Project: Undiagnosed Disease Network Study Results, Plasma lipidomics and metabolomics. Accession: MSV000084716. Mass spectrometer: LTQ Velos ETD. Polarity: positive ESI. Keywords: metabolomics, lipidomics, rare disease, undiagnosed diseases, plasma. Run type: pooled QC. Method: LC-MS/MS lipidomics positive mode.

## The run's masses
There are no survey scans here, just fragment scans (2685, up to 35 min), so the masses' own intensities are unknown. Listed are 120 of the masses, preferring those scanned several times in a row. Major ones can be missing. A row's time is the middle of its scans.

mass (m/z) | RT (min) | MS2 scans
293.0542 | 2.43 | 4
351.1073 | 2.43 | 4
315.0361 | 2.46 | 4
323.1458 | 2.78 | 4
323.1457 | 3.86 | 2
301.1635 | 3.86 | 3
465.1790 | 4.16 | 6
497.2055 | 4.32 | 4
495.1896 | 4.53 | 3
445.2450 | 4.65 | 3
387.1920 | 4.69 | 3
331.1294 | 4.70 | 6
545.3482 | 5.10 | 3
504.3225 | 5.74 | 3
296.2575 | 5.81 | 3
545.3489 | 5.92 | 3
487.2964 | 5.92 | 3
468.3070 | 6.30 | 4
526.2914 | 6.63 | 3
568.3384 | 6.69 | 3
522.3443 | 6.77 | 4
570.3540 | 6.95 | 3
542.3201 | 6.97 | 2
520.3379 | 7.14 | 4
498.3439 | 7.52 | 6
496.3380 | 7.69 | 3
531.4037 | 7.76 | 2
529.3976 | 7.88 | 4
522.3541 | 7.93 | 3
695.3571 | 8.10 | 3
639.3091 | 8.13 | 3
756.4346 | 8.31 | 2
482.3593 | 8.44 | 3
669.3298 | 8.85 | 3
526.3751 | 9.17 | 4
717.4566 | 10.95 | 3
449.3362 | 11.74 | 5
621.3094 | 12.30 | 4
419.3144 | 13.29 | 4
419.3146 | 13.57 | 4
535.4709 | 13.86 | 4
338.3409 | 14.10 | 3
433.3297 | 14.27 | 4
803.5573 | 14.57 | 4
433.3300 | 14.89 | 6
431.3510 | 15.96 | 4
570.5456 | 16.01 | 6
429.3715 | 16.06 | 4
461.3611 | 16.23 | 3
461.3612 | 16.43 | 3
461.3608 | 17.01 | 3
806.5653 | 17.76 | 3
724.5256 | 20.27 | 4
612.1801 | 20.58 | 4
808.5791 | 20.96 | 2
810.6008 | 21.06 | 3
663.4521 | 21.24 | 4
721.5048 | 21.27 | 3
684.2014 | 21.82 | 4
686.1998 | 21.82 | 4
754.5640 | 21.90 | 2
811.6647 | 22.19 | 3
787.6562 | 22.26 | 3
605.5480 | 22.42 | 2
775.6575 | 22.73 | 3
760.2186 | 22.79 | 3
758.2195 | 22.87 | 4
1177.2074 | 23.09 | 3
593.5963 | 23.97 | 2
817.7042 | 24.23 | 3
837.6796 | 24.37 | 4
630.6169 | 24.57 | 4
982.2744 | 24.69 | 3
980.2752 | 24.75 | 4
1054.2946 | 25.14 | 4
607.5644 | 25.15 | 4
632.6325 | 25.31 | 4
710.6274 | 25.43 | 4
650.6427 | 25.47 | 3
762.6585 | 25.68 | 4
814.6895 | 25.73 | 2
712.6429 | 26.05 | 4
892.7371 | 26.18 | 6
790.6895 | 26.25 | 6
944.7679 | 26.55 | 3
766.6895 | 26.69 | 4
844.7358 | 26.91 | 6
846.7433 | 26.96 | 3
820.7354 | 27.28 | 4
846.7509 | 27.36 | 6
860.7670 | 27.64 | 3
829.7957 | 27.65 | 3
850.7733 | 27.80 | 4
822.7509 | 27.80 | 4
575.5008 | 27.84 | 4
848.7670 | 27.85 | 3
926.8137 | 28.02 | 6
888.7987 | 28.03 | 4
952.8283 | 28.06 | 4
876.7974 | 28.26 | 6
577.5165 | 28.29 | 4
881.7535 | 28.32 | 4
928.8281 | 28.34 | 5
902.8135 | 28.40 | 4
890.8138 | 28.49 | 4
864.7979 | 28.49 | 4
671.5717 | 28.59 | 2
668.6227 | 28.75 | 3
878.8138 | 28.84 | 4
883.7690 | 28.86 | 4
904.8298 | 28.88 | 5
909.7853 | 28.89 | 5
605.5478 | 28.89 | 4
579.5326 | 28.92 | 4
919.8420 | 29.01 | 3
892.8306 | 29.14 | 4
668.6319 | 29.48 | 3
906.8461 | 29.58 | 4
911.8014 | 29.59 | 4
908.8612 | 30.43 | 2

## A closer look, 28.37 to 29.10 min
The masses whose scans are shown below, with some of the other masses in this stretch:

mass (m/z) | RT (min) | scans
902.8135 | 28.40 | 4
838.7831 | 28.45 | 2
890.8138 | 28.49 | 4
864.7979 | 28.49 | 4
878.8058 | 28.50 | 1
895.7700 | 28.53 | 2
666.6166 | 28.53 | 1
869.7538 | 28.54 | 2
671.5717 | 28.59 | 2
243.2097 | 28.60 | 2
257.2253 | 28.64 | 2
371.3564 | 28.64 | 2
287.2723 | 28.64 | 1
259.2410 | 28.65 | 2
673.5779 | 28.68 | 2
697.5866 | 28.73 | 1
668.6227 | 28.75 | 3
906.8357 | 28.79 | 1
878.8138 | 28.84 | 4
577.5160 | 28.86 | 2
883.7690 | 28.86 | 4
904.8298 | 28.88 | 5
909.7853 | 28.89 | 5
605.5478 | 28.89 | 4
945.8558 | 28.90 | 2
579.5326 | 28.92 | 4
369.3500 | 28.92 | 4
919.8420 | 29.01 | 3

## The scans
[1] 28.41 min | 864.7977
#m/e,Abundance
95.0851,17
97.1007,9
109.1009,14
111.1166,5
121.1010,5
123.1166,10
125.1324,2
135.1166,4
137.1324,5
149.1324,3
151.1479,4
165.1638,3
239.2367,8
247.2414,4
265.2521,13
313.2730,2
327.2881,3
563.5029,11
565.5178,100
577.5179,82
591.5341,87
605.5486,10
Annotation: [M+NH4]+ of TG 51:1, C54H102O6 (rule-based lipid annotation). Sum composition; the individual chains are not resolved.
Peak assignments:
  95.0851: C7H11+
  97.1007: C7H13+
  109.1009: C8H13+
  111.1166: C8H15+
  121.1010: C9H13+
  123.1166: C9H15+
  135.1166: C10H15+
  137.1324: C10H17+
  239.2367: C16H31O+
  247.2414: C18H31+
  265.2521: C18H33O+
  563.5029: C36H67O4+
  565.5178: C36H69O4+
  577.5179: C37H69O4+
  591.5341: C38H71O4+
  605.5486: C39H73O4+

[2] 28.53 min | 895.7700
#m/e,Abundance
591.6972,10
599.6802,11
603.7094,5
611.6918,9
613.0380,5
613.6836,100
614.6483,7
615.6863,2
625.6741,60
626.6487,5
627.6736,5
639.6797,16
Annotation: Ion formula C56H104NaO6+; adduct and structure open. A better scan would help confirm this.

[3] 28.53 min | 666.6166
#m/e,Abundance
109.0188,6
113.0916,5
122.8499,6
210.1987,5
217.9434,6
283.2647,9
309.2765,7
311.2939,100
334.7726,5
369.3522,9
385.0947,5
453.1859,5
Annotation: A weak lead: CE 18:2, C45H76O2, [M+NH4]+. A better scan would help confirm this. Estimated probability 0.54.
Peak assignments:
  311.2939: C20H39O2+
  369.3522: C27H45+

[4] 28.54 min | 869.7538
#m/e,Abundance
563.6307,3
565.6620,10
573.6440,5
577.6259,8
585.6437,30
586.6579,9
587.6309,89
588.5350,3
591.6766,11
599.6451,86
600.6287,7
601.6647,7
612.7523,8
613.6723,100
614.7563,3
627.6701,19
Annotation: Elutes with scan 1, and together they fit one molecule, C54H102O6, as [M+NH4]+ there and [M+Na]+ here. So this ion is probably C54H102NaO6+.

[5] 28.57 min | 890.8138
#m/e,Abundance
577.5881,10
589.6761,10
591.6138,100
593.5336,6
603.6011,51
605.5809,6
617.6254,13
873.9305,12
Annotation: Ion formula C56H108NO6+; adduct and structure open. A better scan would help confirm this.

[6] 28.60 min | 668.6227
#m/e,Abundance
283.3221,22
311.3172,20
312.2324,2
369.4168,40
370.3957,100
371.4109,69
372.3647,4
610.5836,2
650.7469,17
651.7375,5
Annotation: Tentative composition C45H80NO2+. The selected precursor is its M+2 isotope peak.

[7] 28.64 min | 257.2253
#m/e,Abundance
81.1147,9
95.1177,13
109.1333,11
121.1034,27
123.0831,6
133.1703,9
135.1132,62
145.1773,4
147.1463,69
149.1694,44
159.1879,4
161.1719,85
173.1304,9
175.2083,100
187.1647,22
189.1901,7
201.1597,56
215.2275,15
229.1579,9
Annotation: Ion formula C19H29+; adduct and structure open. A better scan would help confirm this. Much of the strong signal is not assigned to this ion.

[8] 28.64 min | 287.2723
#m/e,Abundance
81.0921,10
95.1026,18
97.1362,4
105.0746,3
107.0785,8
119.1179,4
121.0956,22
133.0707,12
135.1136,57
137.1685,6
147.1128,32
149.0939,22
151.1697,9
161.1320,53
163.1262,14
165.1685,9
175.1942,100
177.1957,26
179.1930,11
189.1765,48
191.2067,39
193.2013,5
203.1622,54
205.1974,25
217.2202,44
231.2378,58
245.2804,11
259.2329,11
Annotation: Ion formula C21H35+; adduct and structure open. A better scan would help confirm this. Much of the strong signal is not assigned to this ion.

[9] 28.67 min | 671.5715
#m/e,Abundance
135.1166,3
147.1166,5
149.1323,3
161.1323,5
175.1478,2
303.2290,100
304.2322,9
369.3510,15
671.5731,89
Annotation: Comes out with scan 3, and the two masses fit one molecule, C45H76O2, as [M+NH4]+ there and [M+Na]+ here. A weak lead: CE 18:2, C45H76O2, [M+Na]+. Estimated probability 0.58.
Peak assignments:
  147.1166: C11H15+
  161.1323: C12H17+
  303.2290: C18H32NaO2+
  369.3510: C27H45+
  671.5731: precursor

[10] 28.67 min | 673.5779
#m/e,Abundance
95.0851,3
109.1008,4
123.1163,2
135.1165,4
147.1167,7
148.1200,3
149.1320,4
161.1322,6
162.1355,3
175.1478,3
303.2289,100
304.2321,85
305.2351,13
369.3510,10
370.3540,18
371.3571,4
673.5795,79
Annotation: Ion formula C45H76NaO2+; adduct and structure open. The selected precursor is its M+2 isotope peak.

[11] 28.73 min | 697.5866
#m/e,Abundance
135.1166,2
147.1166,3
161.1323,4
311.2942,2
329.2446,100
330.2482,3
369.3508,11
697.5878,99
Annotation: C47H78NaO2+; most likely C47H78O2 as [M+Na]+. No structure assigned. Estimated probability 0.95. Class: Steroids and steroid derivatives.
Peak assignments:
  329.2446: C20H34NaO2+
  369.3508: C27H45+
  697.5878: precursor

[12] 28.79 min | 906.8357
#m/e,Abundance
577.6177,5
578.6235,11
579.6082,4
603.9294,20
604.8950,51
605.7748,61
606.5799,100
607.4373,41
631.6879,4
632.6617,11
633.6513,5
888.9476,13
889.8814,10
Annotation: Tentative composition C57H110NO6+. The selected precursor is its M+2 isotope peak.

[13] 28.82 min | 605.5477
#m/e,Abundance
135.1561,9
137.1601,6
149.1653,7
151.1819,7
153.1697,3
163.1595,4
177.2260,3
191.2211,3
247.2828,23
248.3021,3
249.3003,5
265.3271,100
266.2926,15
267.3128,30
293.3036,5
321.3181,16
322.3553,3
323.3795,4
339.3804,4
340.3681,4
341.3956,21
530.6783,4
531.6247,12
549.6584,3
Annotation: Ion formula C39H73O4+; adduct and structure open. A better scan would help confirm this.

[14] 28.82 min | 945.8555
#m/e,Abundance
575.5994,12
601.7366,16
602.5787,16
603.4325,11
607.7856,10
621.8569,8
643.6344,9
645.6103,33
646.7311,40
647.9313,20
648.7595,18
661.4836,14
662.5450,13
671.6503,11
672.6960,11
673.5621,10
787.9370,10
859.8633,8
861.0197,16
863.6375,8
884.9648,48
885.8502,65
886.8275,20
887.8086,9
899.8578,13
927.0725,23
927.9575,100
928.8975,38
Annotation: Tentative composition C59H113N2O6+. This ion alone may not settle the call.

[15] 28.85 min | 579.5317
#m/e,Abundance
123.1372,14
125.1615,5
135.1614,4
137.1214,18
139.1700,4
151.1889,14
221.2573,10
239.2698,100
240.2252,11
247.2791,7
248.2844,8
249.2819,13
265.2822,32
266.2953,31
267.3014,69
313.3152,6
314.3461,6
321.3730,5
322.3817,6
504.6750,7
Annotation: Ion formula C37H71O4+; adduct and structure open. A better scan would help confirm this.

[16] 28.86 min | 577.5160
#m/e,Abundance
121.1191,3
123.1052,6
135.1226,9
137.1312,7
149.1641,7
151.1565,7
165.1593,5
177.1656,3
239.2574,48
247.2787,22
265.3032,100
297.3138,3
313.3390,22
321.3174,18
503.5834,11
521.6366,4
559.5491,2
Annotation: Tentative composition C37H69O4+. A better scan would help confirm this.

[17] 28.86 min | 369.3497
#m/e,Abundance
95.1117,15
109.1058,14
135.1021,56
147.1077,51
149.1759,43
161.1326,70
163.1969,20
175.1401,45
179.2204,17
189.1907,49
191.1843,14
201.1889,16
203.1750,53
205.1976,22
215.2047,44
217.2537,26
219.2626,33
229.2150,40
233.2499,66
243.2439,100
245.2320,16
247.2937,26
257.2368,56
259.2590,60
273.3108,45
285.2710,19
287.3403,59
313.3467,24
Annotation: Ion formula C27H45+; adduct and structure open. A better scan would help confirm this. Much of the strong signal is not assigned to this ion.

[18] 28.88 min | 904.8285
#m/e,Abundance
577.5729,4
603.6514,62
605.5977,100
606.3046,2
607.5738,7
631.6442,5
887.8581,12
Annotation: Ion formula C57H110NO6+; adduct and structure open. A better scan would help confirm this.

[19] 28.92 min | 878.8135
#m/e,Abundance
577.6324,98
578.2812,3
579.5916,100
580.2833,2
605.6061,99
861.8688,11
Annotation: Tentative composition C55H108NO6+.

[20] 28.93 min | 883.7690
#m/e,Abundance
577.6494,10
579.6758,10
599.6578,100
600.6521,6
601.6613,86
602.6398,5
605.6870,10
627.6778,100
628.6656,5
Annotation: C55H104NaO6+; most likely C55H104O6 as [M+Na]+. No structure assigned. Estimated probability 0.92. Class: Glycerolipids. A better scan would help confirm this.
Peak assignments:
  601.6613: C43H85+

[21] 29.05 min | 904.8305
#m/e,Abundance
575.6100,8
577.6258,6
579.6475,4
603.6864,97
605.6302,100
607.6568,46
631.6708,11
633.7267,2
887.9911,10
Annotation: Tentative composition C57H110NO6+.

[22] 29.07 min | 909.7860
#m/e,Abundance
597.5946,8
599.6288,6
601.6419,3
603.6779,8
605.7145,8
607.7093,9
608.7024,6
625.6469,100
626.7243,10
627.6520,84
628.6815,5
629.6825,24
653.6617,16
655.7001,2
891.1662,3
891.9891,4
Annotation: Ion formula C57H106NaO6+; adduct and structure open. A better scan would help confirm this.

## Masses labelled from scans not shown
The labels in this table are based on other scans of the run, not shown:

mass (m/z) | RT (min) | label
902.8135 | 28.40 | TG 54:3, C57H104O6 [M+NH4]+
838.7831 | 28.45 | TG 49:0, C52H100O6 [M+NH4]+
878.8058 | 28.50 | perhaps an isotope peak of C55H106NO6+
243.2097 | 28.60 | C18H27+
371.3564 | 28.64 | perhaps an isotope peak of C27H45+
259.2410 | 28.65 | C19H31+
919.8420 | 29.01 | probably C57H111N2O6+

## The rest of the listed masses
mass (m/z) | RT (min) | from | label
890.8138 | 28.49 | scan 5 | probably C56H108NO6+
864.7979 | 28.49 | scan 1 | TG 51:1, C54H102O6 [M+NH4]+
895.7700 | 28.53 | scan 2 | probably C56H104NaO6+
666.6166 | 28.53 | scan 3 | tentatively CE 18:2, C45H76O2 [M+NH4]+
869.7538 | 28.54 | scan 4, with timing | probably [M+Na]+ of the molecule that gives 864.7979 (TG 51:1)
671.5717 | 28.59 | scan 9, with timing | probably [M+Na]+ of the molecule that gives 666.6166 (tentatively CE 18:2)
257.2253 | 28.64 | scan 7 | probably C19H29+ (the spectrum may be mixed)
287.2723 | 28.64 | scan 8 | probably C21H35+ (the spectrum may be mixed)
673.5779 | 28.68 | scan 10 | perhaps an isotope peak of C45H76NaO2+
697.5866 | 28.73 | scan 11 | probably C47H78O2 [M+Na]+
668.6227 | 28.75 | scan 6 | perhaps an isotope peak of C45H80NO2+
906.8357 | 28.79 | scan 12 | perhaps an isotope peak of C57H110NO6+
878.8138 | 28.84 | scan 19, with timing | probably [M+NH4]+ of the molecule that gives 883.7690 (C55H104O6)
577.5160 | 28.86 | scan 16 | tentatively C37H69O4+
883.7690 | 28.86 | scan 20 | probably C55H104O6 [M+Na]+
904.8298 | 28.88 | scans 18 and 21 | probably C57H110NO6+
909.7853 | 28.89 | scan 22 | probably C57H106NaO6+
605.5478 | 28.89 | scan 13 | probably C39H73O4+
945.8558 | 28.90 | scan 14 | tentatively C59H113N2O6+
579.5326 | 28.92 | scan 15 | probably C37H71O4+
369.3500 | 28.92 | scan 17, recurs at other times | probably C27H45+ (the spectrum may be mixed) (perhaps background, or a peak's tail)

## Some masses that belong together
- At 28.49 min, 2 masses probably come from one molecule, TG 51:1 (C54H102O6): 864.7979 [M+NH4]+ and 869.7538 [M+Na]+.
- At 28.53 min, 2 masses probably come from one molecule, tentatively CE 18:2 (C45H76O2): 666.6166 [M+NH4]+ and 671.5717 [M+Na]+.
- At 28.86 min, 2 masses probably come from one molecule, C55H104O6: 883.7690 [M+Na]+ and 878.8138 [M+NH4]+.